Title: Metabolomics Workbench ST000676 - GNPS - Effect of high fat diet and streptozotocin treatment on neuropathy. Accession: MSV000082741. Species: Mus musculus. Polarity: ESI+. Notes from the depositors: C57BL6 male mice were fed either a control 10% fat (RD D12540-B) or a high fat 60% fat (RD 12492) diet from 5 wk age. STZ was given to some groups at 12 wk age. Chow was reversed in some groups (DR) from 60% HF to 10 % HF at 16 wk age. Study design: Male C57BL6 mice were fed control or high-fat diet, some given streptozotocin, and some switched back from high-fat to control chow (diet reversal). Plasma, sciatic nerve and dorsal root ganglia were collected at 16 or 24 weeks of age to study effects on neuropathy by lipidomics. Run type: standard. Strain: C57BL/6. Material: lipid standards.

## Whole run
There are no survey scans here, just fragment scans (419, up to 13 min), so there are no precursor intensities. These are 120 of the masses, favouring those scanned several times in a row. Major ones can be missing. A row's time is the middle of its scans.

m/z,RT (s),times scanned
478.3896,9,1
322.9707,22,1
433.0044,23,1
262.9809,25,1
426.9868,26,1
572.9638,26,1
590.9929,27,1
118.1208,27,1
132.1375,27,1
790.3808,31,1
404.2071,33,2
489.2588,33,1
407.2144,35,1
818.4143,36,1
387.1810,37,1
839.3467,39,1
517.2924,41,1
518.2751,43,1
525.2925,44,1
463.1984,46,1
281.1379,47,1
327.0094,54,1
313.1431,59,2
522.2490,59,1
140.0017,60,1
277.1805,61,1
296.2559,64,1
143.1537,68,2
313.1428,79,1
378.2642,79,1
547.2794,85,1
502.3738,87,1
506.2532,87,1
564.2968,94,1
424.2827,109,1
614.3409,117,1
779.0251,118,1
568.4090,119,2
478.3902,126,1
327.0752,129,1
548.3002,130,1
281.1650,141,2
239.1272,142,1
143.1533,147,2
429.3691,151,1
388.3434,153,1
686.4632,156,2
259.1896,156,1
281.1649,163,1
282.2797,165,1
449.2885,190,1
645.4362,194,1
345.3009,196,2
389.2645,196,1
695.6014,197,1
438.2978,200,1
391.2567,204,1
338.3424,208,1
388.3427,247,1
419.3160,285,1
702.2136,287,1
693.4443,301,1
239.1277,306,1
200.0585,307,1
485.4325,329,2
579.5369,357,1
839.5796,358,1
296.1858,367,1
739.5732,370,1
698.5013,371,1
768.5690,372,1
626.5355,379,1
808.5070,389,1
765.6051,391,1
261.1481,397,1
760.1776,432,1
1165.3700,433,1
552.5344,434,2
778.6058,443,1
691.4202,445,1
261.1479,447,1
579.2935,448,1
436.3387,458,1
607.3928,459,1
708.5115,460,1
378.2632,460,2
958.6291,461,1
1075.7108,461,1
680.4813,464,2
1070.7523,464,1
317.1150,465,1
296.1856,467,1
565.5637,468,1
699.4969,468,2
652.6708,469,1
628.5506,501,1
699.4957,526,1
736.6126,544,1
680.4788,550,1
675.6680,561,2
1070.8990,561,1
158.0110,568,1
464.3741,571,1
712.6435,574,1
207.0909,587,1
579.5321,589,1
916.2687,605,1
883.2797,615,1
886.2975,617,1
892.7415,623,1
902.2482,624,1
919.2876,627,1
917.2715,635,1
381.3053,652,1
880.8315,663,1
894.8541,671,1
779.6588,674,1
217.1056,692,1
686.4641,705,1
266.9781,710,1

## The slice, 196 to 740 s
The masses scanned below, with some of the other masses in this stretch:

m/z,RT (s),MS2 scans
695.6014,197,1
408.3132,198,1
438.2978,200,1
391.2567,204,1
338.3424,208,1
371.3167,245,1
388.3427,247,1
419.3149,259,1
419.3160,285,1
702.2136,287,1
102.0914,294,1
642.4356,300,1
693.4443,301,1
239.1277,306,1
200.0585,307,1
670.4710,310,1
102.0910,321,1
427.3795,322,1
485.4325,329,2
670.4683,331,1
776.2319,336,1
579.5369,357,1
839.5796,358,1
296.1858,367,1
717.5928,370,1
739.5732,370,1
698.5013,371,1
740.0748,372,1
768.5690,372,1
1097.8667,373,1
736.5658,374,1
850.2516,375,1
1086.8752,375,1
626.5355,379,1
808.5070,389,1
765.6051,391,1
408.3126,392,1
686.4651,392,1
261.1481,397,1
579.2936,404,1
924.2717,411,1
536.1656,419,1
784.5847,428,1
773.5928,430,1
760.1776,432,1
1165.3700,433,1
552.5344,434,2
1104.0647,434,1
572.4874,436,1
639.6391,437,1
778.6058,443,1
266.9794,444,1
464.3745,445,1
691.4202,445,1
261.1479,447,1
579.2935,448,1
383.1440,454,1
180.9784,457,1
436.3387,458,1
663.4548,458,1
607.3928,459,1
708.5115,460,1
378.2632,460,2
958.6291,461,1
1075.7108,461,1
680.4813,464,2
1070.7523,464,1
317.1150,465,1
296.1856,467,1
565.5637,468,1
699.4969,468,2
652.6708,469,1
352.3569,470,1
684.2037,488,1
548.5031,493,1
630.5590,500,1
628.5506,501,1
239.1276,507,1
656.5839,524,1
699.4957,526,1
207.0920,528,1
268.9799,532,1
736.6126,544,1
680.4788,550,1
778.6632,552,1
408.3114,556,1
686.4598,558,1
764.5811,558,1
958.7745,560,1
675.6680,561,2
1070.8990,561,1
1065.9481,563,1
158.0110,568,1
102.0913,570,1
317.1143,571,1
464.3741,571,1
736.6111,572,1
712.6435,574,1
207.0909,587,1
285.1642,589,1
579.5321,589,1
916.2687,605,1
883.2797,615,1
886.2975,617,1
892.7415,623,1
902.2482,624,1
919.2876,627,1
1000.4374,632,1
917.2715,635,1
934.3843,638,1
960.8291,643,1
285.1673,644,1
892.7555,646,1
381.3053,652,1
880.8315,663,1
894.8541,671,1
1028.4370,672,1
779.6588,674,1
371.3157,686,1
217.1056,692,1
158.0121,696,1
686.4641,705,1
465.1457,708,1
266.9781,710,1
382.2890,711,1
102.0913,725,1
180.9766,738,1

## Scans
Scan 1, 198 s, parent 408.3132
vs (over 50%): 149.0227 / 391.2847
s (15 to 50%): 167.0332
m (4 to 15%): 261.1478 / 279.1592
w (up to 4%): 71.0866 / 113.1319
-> Ion C24H42NO4+, likely [M+NH4]+ of C24H38O4; structure open. (p = 0.96). Class: Benzene and substituted derivatives.
Peaks:
- 149.0227: C8H5O3+
- 167.0332: C8H7O4+
- 279.1592: C16H23O4+
- 391.2847: C24H39O4+ (loss of NH3)

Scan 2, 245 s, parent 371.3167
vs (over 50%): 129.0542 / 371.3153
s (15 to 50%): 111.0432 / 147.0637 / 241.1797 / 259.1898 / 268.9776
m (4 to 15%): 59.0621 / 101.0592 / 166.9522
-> Tentatively Di(2-ethylhexyl) adipate, CCCCC(CC)COC(=O)CCCCC(=O)OCC(CC)CCCC (C22H42O4, [M+H]+). (p = 0.55). Class: Fatty Acyls.
Ranked candidates for C22H42O4 [M+H]+:
- Di(2-ethylhexyl) adipate, CCCCC(CC)COC(=O)CCCCC(=O)OCC(CC)CCCC (55%)
- Dioctyl adipate, CCCCCCCCOC(=O)CCCCC(=O)OCCCCCCCC (12%)
- bis(6-methylheptyl) hexanedioate, CC(C)CCCCCOC(=O)CCCCC(=O)OCCCCCC(C)C (4%)
- none of these (29%)
Peaks:
- 101.0592: C5H9O2+
- 111.0432: C6H7O2+
- 129.0542: C6H9O3+
- 147.0637: C6H11O4+
- 241.1797: C14H25O3+
- 259.1898: C14H27O4+
- 371.3153: C22H43O4+ precursor

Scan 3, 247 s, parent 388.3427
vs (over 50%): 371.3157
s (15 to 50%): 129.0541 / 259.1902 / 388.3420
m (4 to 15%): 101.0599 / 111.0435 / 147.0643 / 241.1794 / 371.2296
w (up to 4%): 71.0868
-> Comes out with scan 2, and together they fit one molecule, C22H42O4, as [M+H]+ there and [M+NH4]+ here. That would make the ion C22H46NO4+.
Peaks:
- 101.0599: C5H9O2+
- 111.0435: C6H7O2+
- 129.0541: C6H9O3+
- 147.0643: C6H11O4+
- 259.1902: C14H27O4+
- 371.3157: C22H43O4+ (loss of NH3)
- 388.3420: C22H46NO4+ precursor

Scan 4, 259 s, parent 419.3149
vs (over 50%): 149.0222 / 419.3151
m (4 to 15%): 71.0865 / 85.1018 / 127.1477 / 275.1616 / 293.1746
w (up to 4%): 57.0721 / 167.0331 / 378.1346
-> [M+H]+ of C26H42O4; probably Diisononyl phthalate, CC(C)CCCCCCOC(=O)c1ccccc1C(=O)OCCCCCCC(C)C or a near isomer. (p = 0.76). Class: Benzene and substituted derivatives.
Peaks:
- 71.0865: C5H11+
- 85.1018: C6H13+
- 127.1477: C9H19+
- 149.0222: C8H5O3+
- 167.0331: C8H7O4+
- 275.1616: C17H23O3+
- 293.1746: C17H25O4+
- 419.3151: C26H43O4+ precursor

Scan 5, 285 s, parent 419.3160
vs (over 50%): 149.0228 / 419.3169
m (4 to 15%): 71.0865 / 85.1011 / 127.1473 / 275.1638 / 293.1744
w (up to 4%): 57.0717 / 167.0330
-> [M+H]+ of C26H42O4; probably Diisononyl phthalate, CC(C)CCCCCCOC(=O)c1ccccc1C(=O)OCCCCCCC(C)C or a near isomer. (p = 0.76). Class: Benzene and substituted derivatives.
Peaks:
- 71.0865: C5H11+
- 85.1011: C6H13+
- 127.1473: C9H19+
- 149.0228: C8H5O3+
- 167.0330: C8H7O4+
- 275.1638: C17H23O3+
- 293.1744: C17H25O4+
- 419.3169: C26H43O4+ precursor

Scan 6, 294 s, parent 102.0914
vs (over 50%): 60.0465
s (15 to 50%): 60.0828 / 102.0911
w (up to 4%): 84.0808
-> Best ion formula, uncertain: C5H12NO+.

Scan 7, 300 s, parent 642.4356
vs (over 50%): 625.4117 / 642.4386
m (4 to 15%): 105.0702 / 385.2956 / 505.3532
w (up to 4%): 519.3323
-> Best ion formula, uncertain: C38H60NO7+. (p = 0.51).
Ranked candidates for C38H56O7 [M+NH4]+:
- CCCCCCCCCCCCCCCC(=O)OCC(O)C1OC(c2ccc(C)cc2)OC2COC(c3ccc(C)cc3)OC21 (in silico) (10%)
- none of these (90%)
Peaks:
- 105.0702: C8H9+
- 385.2956: C22H41O5+
- 505.3532: C30H49O6+
- 625.4117: C38H57O7+ (loss of NH3)
- 642.4386: C38H60NO7+ precursor

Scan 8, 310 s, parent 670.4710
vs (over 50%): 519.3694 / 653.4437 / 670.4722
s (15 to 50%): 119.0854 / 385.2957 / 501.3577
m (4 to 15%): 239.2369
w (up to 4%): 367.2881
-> Precursor loses NH3 to 653.4437. Fragments with one fitting formula: 119.0854 C9H11+. Ranked ion formulas (unconfirmed): C40H64NO7+, score 0.37; C37H68NO7S+, score 0.12.

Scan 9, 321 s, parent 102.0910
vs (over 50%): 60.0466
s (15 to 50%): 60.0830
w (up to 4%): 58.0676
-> Best ion formula, uncertain: C5H12NO+. Some main peaks are unassigned, so the spectrum may be mixed.

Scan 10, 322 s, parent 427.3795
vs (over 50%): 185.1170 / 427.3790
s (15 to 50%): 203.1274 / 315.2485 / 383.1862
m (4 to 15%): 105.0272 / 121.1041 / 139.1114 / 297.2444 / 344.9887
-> Ion C26H51O4+, likely [M+H]+ of C26H50O4; structure open. (p = 0.88). Class: Fatty Acyls. A better scan would help confirm this.
Ranked candidates for C26H50O4 [M+H]+:
- Dioctyl sebacate, CCCCCCCCOC(=O)CCCCCCCCC(=O)OCCCCCCCC (7%)
- bis (2ethylhexyl) sebacate, CCCCC(CC)COC(=O)CCCCCCCCC(=O)OCC(CC)CCCC (4%)
- bis(2-ethylhexyl) 2-methylnonanedioate, CCCCC(CC)COC(=O)CCCCCCC(C)C(=O)OCC(CC)CCCC (3%)
- none of these (86%)
Peaks:
- 139.1114: C9H15O+
- 185.1170: C10H17O3+
- 203.1274: C10H19O4+
- 427.3790: C26H51O4+ precursor

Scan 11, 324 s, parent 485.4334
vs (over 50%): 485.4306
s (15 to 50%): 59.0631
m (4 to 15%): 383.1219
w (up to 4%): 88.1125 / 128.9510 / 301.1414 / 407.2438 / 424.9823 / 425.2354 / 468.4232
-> Best ion formula, uncertain: C28H57N2O4+. Another ion of the same compound would help confirm this.

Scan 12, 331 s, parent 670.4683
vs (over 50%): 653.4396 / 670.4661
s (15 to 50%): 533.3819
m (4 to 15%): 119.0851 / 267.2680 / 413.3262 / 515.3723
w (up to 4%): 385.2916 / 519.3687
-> Ion C40H64NO7+, likely [M+NH4]+ of C40H60O7; structure open. (p = 0.79).
Peaks:
- 119.0851: C9H11+
- 267.2680: C18H35O+
- 413.3262: C24H45O5+
- 515.3723: C32H51O5+
- 533.3819: C32H53O6+
- 653.4396: C40H61O7+ (loss of NH3)
- 670.4661: C40H64NO7+ precursor

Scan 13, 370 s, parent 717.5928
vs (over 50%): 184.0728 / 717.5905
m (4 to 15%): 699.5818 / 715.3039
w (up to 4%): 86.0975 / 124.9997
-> Fragments are those of a sphingomyelin. Mass fits SM 35:1;O2, C40H81N2O6P, as [M+H]+.
Peaks:
- 124.9997: C2H6O4P+
- 184.0728: C5H15NO4P+
- 699.5818: C40H80N2O5P+ (loss of H2O)
- 717.5905: C40H82N2O6P+ precursor

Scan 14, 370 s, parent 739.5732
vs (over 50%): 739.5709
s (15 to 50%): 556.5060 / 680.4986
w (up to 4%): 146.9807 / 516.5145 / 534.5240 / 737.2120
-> Elutes with scan 13, and together they fit one molecule, C40H81N2O6P, as [M+H]+ there and [M+Na]+ here. The ion is then C40H81N2NaO6P+.
Peaks:
- 680.4986: C37H72NNaO6P+ (loss of C3H9N)
- 739.5709: C40H81N2NaO6P+ precursor

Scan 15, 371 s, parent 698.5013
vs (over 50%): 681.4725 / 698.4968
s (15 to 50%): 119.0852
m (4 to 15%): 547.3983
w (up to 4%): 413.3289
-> Best ion formula, uncertain: C42H68NO7+. (p = 0.58).
Ranked candidates for C42H64O7 [M+NH4]+:
- CCCCCCCCCCCCCCCCCC(=O)OCC(O)C1OC(c2ccc(C)c(C)c2)OC2COC(c3ccc(C)c(C)c3)OC21 (14%)
- none of these (86%)
Peaks:
- 119.0852: C9H11+
- 547.3983: C33H55O6+
- 681.4725: C42H65O7+ (loss of NH3)
- 698.4968: C42H68NO7+ precursor

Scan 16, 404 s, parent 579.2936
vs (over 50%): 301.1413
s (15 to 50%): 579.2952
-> Best ion formula, uncertain: C32H44NaO8+. Another ion of the same compound would help confirm this. (p = 0.55)

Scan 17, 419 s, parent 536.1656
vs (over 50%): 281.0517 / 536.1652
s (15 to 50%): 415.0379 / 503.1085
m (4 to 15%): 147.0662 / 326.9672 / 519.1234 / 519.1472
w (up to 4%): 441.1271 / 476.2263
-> Reads as siloxane background ion. (p = 0.95)

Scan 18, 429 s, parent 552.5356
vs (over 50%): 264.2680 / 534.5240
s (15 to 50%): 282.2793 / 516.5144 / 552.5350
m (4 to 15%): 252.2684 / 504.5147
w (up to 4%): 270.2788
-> The fragments point to ceramide: Cer 18:1;O2/17:0, C35H69NO3, [M+H]+.
Peaks:
- 252.2684: C17H34N+
- 264.2680: C18H34N+
- 282.2793: C18H36NO+
- 504.5147: C34H66NO+ (loss of CH4O2)
- 516.5144: C35H66NO+ (loss of 2 H2O)
- 534.5240: C35H68NO2+ (loss of H2O)
- 552.5350: C35H70NO3+ precursor

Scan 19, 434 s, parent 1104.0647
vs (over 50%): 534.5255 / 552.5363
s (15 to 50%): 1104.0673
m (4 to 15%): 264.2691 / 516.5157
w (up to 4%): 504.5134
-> Elutes with scan 18, and together they fit one molecule, C35H69NO3, as [M+H]+ there and [2M+H]+ here. That would make the ion C70H139N2O6+.

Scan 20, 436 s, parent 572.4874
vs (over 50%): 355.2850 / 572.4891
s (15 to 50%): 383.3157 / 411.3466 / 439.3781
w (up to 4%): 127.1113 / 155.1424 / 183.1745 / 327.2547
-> Lipid: TG 30:0 (C33H62O6, [M+NH4]+).
Peaks:
- 183.1745: C12H23O+
- 355.2850: C21H39O4+
- 383.3157: C23H43O4+
- 411.3466: C25H47O4+
- 439.3781: C27H51O4+
- 572.4891: C33H66NO6+ precursor

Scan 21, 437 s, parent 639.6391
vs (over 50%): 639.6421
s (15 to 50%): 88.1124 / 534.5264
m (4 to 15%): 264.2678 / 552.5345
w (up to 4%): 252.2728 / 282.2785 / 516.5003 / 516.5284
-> Fragments with one fitting formula: 88.1124 C5H14N+. Ranked ion formulas (unconfirmed): C40H83N2O3+, score 0.19.

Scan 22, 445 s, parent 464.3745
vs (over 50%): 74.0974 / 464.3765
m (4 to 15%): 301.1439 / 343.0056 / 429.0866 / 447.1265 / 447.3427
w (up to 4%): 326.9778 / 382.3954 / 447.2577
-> Best ion formula, uncertain: C28H50NO4+. (p = 0.76). Class: Steroids and steroid derivatives.
Peaks:
- 74.0974: C4H12N+
- 447.3427: C28H47O4+ (loss of NH3)
- 464.3765: C28H50NO4+ precursor

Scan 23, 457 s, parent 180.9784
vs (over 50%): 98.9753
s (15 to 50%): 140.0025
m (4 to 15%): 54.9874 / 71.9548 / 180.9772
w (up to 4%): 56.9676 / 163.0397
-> Reads as inorganic or metal-containing ion. (p = 0.80)

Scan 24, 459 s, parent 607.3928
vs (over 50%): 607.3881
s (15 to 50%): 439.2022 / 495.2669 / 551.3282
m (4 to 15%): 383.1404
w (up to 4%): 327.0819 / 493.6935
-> Ion C38H56O4P+, likely [M+H]+ of C38H55O4P; structure open. (p = 0.87). Class: Organic phosphoric acids and derivatives.
Ranked candidates for C38H55O4P [M+H]+:
- CC(C)(C)c1ccc(OP(=O)(Oc2ccc(C(C)(C)C)cc2C(C)(C)C)Oc2ccc(C(C)(C)C)cc2C(C)(C)C)cc1 (in silico) (16%)
- (2-tert-butylphenyl) bis(2,4-ditert-butylphenyl) phosphate, CC(C)(C)c1ccc(OP(=O)(Oc2ccccc2C(C)(C)C)Oc2ccc(C(C)(C)C)cc2C(C)(C)C)c(C(C)(C)C)c1 (4%)
- none of these (80%)
Peaks:
- 383.1404: C22H24O4P+
- 439.2022: C26H32O4P+
- 495.2669: C30H40O4P+
- 551.3282: C34H48O4P+ (loss of C4H8)
- 607.3881: C38H56O4P+ precursor

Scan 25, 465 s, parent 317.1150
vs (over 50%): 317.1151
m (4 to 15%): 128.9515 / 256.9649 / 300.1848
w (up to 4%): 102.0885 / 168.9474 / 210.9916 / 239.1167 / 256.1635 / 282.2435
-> Ion formula C16H22KO4+; adduct and structure open. Another ion of the same compound would help confirm this.

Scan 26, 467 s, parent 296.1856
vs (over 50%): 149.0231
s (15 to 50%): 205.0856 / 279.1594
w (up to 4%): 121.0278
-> [M+NH4]+ of C16H22O4; probably Dibutyl phthalate, CCCCOC(=O)c1ccccc1C(=O)OCCCC or a near isomer. (p = 0.90). Class: Benzene and substituted derivatives.
Ranked candidates for C16H22O4 [M+NH4]+:
- Dibutyl phthalate, CCCCOC(=O)c1ccccc1C(=O)OCCCC (45%)
- Diisobutyl phthalate, CC(C)COC(=O)c1ccccc1C(=O)OCC(C)C (3%)
- none of these (52%)
Peaks:
- 149.0231: C8H5O3+
- 279.1594: C16H23O4+ (loss of NH3)

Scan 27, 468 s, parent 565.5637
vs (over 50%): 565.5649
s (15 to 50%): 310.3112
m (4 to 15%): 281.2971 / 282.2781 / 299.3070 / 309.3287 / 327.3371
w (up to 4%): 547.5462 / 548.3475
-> [M+H]+ of C36H72N2O2; probably N-[2-(hexadecanoylamino)ethyl]octadecanamide, CCCCCCCCCCCCCCCCCC(=O)NCCNC(=O)CCCCCCCCCCCCCCC or a near isomer. (p = 0.73).
Peaks:
- 282.2781: C18H36NO+
- 299.3070: C18H39N2O+
- 310.3112: C20H40NO+
- 327.3371: C20H43N2O+
- 565.5649: C36H73N2O2+ precursor

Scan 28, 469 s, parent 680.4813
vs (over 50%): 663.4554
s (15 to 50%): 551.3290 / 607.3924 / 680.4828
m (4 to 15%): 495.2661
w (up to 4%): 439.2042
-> Likely Tris(2,4-di-tert-butylphenyl)phosphate, CC(C)(C)c1ccc(OP(=O)(Oc2ccc(C(C)(C)C)cc2C(C)(C)C)Oc2ccc(C(C)(C)C)cc2C(C)(C)C)c(C(C)(C)C)c1 (C42H63O4P, [M+NH4]+). (p = 0.73). Class: Organic phosphoric acids and derivatives.
Ranked candidates for C42H63O4P [M+NH4]+:
- Tris(2,4-di-tert-butylphenyl)phosphate, CC(C)(C)c1ccc(OP(=O)(Oc2ccc(C(C)(C)C)cc2C(C)(C)C)Oc2ccc(C(C)(C)C)cc2C(C)(C)C)c(C(C)(C)C)c1 (73%)
- tris(3,5-ditert-butylphenyl) phosphate, CC(C)(C)c1cc(OP(=O)(Oc2cc(C(C)(C)C)cc(C(C)(C)C)c2)Oc2cc(C(C)(C)C)cc(C(C)(C)C)c2)cc(C(C)(C)C)c1 (4%)
- none of these (23%)
Peaks:
- 495.2661: C30H40O4P+
- 551.3290: C34H48O4P+
- 607.3924: C38H56O4P+ (loss of C4H11N)
- 663.4554: C42H64O4P+ (loss of NH3)
- 680.4828: C42H67NO4P+ precursor

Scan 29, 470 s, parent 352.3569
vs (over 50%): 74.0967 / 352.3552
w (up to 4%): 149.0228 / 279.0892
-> Fragments with one fitting formula: 74.0967 C4H12N+. Ranked ion formulas (unconfirmed): C23H46NO+, score 0.72. The first would be C23H45NO as [M+H]+.

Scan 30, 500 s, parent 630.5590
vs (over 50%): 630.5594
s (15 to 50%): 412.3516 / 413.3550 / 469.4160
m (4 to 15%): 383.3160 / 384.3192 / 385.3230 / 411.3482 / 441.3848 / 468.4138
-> Best ion formula, uncertain: C37H74NO6+. The selected precursor is its M+2 isotope peak.

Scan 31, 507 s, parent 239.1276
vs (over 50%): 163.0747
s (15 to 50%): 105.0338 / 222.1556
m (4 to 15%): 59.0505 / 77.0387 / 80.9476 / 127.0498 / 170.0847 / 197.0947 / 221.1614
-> Ion C13H19O4+, likely [M+H]+ of C13H18O4; structure open. A better scan would help confirm this. (p = 0.72).
Peaks:
- 77.0387: C6H5+
- 105.0338: C7H5O+
- 163.0747: C10H11O2+ (loss of C3H8O2)

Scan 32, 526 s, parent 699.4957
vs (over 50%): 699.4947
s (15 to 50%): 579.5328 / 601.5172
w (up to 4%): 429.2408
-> Ion C37H73NaO8P+, likely [M+Na]+ of C37H73O8P; structure open. (p = 0.80). Class: Glycerophospholipids.
Peaks:
- 579.5328: C35H72NaO4+
- 601.5172: C37H70NaO4+ (loss of H3PO4)
- 699.4947: C37H73NaO8P+ precursor

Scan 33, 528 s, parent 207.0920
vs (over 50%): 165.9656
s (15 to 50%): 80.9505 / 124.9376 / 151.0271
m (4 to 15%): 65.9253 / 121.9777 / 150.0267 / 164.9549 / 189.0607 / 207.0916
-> Probably not a sample metabolite as such: calcium adduct ion, CaC8H18NONa+. (p = 0.67)

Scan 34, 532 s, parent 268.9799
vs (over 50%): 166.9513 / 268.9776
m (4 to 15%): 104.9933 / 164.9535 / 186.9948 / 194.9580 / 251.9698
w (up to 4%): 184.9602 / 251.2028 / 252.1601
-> Reads as inorganic or metal-containing ion. (p = 0.80)

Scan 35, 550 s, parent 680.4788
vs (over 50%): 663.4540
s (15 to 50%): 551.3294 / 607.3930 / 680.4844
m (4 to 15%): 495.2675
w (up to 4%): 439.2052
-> Likely Tris(2,4-di-tert-butylphenyl)phosphate, CC(C)(C)c1ccc(OP(=O)(Oc2ccc(C(C)(C)C)cc2C(C)(C)C)Oc2ccc(C(C)(C)C)cc2C(C)(C)C)c(C(C)(C)C)c1 (C42H63O4P, [M+NH4]+). (p = 0.73).
Ranked candidates for C42H63O4P [M+NH4]+:
- Tris(2,4-di-tert-butylphenyl)phosphate, CC(C)(C)c1ccc(OP(=O)(Oc2ccc(C(C)(C)C)cc2C(C)(C)C)Oc2ccc(C(C)(C)C)cc2C(C)(C)C)c(C(C)(C)C)c1 (73%)
- tris(3,5-ditert-butylphenyl) phosphate, CC(C)(C)c1cc(OP(=O)(Oc2cc(C(C)(C)C)cc(C(C)(C)C)c2)Oc2cc(C(C)(C)C)cc(C(C)(C)C)c2)cc(C(C)(C)C)c1 (4%)
- none of these (23%)
Peaks:
- 495.2675: C30H40O4P+
- 551.3294: C34H48O4P+
- 607.3930: C38H56O4P+ (loss of C4H11N)
- 663.4540: C42H64O4P+ (loss of NH3)
- 680.4844: C42H67NO4P+ precursor

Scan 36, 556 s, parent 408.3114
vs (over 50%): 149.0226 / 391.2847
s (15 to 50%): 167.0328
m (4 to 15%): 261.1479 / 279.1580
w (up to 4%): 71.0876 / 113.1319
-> Ion C24H42NO4+, likely [M+NH4]+ of C24H38O4; structure open. (p = 0.87). Class: Benzene and substituted derivatives.
Peaks:
- 149.0226: C8H5O3+
- 167.0328: C8H7O4+
- 279.1580: C16H23O4+
- 391.2847: C24H39O4+ (loss of NH3)

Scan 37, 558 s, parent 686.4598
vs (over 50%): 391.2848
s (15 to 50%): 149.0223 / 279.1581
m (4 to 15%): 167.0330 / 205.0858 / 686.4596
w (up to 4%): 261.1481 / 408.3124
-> Best ion formula, uncertain: C40H64NO8+. Another ion of the same compound would help confirm this. (p = 0.57).
Peaks:
- 149.0223: C8H5O3+
- 167.0330: C8H7O4+
- 205.0858: C12H13O3+
- 279.1581: C16H23O4+
- 391.2848: C24H39O4+
- 686.4596: C40H64NO8+ precursor

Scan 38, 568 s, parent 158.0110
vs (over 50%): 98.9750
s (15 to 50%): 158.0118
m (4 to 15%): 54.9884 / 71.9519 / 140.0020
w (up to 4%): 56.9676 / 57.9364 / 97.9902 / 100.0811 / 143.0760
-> Reads as inorganic or metal-containing ion. (p = 0.80)

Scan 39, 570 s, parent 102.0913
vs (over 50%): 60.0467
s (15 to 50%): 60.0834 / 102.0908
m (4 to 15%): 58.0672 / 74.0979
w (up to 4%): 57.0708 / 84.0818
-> Best ion formula, uncertain: C5H12NO+. Some main peaks are unassigned, so the spectrum may be mixed.

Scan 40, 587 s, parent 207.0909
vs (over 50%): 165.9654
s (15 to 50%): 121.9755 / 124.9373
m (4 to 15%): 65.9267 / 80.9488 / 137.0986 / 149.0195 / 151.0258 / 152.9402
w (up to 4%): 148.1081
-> Probably not a sample metabolite as such: calcium adduct ion, CaC8H18NONa+. (p = 0.67)

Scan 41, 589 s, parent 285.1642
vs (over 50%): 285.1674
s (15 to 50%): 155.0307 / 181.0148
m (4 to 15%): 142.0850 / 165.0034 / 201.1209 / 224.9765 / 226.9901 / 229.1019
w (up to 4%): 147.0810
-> Precursor loses C4H8 to 229.1019.

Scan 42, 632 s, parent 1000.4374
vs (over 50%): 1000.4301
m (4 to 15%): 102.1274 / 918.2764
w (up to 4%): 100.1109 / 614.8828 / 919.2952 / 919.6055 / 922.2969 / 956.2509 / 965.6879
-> Fragments with one fitting formula: 102.1274 C6H16N+, 100.1109 C6H14N+.

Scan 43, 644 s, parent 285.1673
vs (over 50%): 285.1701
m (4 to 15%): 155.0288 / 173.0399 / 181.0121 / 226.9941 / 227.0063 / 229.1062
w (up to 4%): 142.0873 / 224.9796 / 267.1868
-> Unknown.

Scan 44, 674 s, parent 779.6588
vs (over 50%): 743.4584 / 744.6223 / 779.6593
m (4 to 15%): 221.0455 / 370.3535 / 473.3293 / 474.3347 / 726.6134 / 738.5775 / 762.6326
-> Precursor loses NH3 to 762.6326, H2O + NH3 to 744.6223.

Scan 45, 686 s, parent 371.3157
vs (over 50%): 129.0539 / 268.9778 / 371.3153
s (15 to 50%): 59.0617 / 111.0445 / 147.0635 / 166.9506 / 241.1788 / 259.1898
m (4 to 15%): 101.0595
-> Best ion formula, uncertain: C22H43O4+. The call may need more than this one scan.

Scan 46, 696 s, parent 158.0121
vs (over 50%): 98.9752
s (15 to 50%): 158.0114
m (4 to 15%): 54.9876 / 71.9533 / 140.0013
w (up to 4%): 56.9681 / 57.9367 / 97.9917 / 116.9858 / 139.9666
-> Reads as inorganic or metal-containing ion. (p = 0.80)

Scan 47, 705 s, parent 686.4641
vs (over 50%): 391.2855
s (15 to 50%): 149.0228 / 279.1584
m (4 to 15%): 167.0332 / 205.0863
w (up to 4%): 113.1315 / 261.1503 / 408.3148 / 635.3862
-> Best ion formula, uncertain: C40H64NO8+. Another ion of the same compound would help confirm this. (p = 0.71).
Peaks:
- 149.0228: C8H5O3+
- 167.0332: C8H7O4+
- 205.0863: C12H13O3+
- 279.1584: C16H23O4+
- 391.2855: C24H39O4+

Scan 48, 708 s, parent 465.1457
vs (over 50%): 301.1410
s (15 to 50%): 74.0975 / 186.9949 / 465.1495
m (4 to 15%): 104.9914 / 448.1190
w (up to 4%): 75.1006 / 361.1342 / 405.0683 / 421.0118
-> Fragments with one fitting formula: 74.0975 C4H12N+. Ranked ion formulas (unconfirmed): C25H25N2O5S+, score 0.17; C16H30KN2O11+, score 0.12.

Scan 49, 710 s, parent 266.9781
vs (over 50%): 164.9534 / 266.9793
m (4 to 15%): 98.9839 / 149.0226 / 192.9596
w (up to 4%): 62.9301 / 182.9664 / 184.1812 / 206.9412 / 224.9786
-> Reads as inorganic or metal-containing ion. (p = 0.80)

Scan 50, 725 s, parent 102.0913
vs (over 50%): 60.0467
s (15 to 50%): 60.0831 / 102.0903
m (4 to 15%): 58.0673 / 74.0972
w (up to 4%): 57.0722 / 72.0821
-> Best ion formula, uncertain: C5H12NO+.

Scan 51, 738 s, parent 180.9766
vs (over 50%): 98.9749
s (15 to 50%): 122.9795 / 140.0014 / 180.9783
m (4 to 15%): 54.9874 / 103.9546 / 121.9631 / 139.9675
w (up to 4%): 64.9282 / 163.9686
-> Reads as inorganic or metal-containing ion. (p = 0.80)

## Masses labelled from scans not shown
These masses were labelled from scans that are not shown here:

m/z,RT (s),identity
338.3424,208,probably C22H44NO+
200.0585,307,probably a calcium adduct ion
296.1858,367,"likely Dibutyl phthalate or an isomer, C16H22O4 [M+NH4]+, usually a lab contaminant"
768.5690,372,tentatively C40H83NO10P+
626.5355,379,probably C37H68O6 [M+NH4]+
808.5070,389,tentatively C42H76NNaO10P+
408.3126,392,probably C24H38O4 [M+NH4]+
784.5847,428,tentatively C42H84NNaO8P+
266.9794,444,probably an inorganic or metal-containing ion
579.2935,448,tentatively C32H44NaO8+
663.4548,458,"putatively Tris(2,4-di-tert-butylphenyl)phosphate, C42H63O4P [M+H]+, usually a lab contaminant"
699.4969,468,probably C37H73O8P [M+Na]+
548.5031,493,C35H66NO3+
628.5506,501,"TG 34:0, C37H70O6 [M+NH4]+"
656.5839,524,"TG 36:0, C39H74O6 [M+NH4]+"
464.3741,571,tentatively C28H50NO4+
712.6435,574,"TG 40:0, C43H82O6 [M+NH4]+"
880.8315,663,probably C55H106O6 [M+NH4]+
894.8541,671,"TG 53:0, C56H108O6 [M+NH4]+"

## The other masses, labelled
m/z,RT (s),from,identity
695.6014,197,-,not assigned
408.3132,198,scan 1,probably C24H38O4 [M+NH4]+
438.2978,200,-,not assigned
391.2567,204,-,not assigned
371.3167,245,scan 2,"tentatively Di(2-ethylhexyl) adipate, C22H42O4 [M+H]+, usually a lab contaminant"
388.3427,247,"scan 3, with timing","probably [M+NH4]+ of the molecule that gives 371.3167 (tentatively Di(2-ethylhexyl) adipate), usually a lab contaminant"
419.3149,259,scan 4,"likely Diisononyl phthalate or an isomer, C26H42O4 [M+H]+, usually a lab contaminant"
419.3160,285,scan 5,"likely Diisononyl phthalate or an isomer, C26H42O4 [M+H]+, usually a lab contaminant"
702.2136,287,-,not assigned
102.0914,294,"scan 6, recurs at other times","tentatively C5H12NO+ (perhaps background, or a peak's tail)"
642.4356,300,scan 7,tentatively C38H60NO7+
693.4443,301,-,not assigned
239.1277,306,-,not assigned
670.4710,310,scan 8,not assigned
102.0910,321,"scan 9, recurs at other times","tentatively C5H12NO+ (the spectrum may be mixed) (perhaps background, or a peak's tail)"
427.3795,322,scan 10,probably C26H50O4 [M+H]+
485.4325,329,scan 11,tentatively C28H57N2O4+
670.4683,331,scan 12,probably C40H60O7 [M+NH4]+
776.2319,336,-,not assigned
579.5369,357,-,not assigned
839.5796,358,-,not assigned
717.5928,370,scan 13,"SM 35:1;O2, C40H81N2O6P [M+H]+"
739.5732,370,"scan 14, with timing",probably [M+Na]+ of the molecule that gives 717.5928 (SM 35:1;O2)
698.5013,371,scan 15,tentatively C42H68NO7+
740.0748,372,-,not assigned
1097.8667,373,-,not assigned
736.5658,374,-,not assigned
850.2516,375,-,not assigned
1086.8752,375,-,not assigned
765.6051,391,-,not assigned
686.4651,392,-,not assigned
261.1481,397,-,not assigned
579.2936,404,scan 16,tentatively C32H44NaO8+
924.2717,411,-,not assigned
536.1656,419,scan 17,probably a siloxane background ion
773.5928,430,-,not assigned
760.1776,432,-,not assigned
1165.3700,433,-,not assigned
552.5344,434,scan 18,"Cer 18:1;O2/17:0, C35H69NO3 [M+H]+"
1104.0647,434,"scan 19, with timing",probably [2M+H]+ of the molecule that gives 552.5344 (Cer 18:1;O2/17:0)
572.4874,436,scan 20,"TG 30:0, C33H62O6 [M+NH4]+"
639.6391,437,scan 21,not assigned
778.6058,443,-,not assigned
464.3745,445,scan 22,tentatively C28H50NO4+
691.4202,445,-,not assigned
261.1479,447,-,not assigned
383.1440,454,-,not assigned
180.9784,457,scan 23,probably an inorganic or metal-containing ion
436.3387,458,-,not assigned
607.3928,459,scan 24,probably C38H55O4P [M+H]+
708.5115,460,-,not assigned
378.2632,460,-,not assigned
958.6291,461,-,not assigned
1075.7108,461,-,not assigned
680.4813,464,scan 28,"likely Tris(2,4-di-tert-butylphenyl)phosphate, C42H63O4P [M+NH4]+, usually a lab contaminant"
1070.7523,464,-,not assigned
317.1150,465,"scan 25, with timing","probably [M+K]+ of the molecule that gives 296.1856 (likely Dibutyl phthalate or an isomer), usually a lab contaminant"
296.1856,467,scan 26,"likely Dibutyl phthalate or an isomer, C16H22O4 [M+NH4]+, usually a lab contaminant"
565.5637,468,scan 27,"likely N-[2-(hexadecanoylamino)ethyl]octadecanamide or an isomer, C36H72N2O2 [M+H]+, usually a lab contaminant"
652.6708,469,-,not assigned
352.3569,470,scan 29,not assigned
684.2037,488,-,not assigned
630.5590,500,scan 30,perhaps an isotope peak of C37H74NO6+
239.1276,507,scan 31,probably C13H18O4 [M+H]+
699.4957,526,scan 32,probably C37H73O8P [M+Na]+
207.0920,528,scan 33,probably a calcium adduct ion
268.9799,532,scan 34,probably an inorganic or metal-containing ion
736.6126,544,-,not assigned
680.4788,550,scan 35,"likely Tris(2,4-di-tert-butylphenyl)phosphate, C42H63O4P [M+NH4]+, usually a lab contaminant"
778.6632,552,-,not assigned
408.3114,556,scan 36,probably C24H38O4 [M+NH4]+
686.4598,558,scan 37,tentatively C40H64NO8+
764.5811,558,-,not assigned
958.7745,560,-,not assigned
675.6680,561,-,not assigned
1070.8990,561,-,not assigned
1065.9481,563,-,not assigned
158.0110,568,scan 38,probably an inorganic or metal-containing ion
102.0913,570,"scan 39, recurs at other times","tentatively C5H12NO+ (the spectrum may be mixed) (perhaps background, or a peak's tail)"
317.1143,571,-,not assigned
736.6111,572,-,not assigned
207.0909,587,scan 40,probably a calcium adduct ion
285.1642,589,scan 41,not assigned
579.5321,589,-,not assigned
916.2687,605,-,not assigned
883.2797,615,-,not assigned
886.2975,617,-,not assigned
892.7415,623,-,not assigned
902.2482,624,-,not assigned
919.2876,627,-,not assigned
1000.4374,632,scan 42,not assigned
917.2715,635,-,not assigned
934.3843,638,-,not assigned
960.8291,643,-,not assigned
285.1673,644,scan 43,not assigned
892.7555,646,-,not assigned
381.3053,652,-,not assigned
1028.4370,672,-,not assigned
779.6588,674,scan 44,not assigned
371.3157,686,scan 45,tentatively C22H43O4+
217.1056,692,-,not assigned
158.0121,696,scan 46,probably an inorganic or metal-containing ion
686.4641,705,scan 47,tentatively C40H64NO8+
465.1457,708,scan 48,not assigned
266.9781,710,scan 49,probably an inorganic or metal-containing ion
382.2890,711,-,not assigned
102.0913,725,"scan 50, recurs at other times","tentatively C5H12NO+ (perhaps background, or a peak's tail)"
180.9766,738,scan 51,probably an inorganic or metal-containing ion

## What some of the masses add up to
- At 245 s, 2 masses probably come from one molecule, tentatively Di(2-ethylhexyl) adipate (C22H42O4), usually a lab contaminant: 371.3167 [M+H]+ and 388.3427 [M+NH4]+.
- At 370 s, 2 masses probably come from one molecule, SM 35:1;O2 (C40H81N2O6P): 717.5928 [M+H]+ and 739.5732 [M+Na]+.
- At 434 s, 2 masses probably come from one molecule, Cer 18:1;O2/17:0 (C35H69NO3): 552.5344 [M+H]+ and 1104.0647 [2M+H]+.
- At 467 s, 2 masses probably come from one molecule, likely Dibutyl phthalate or an isomer (C16H22O4), usually a lab contaminant: 296.1856 [M+NH4]+ and 317.1150 [M+K]+.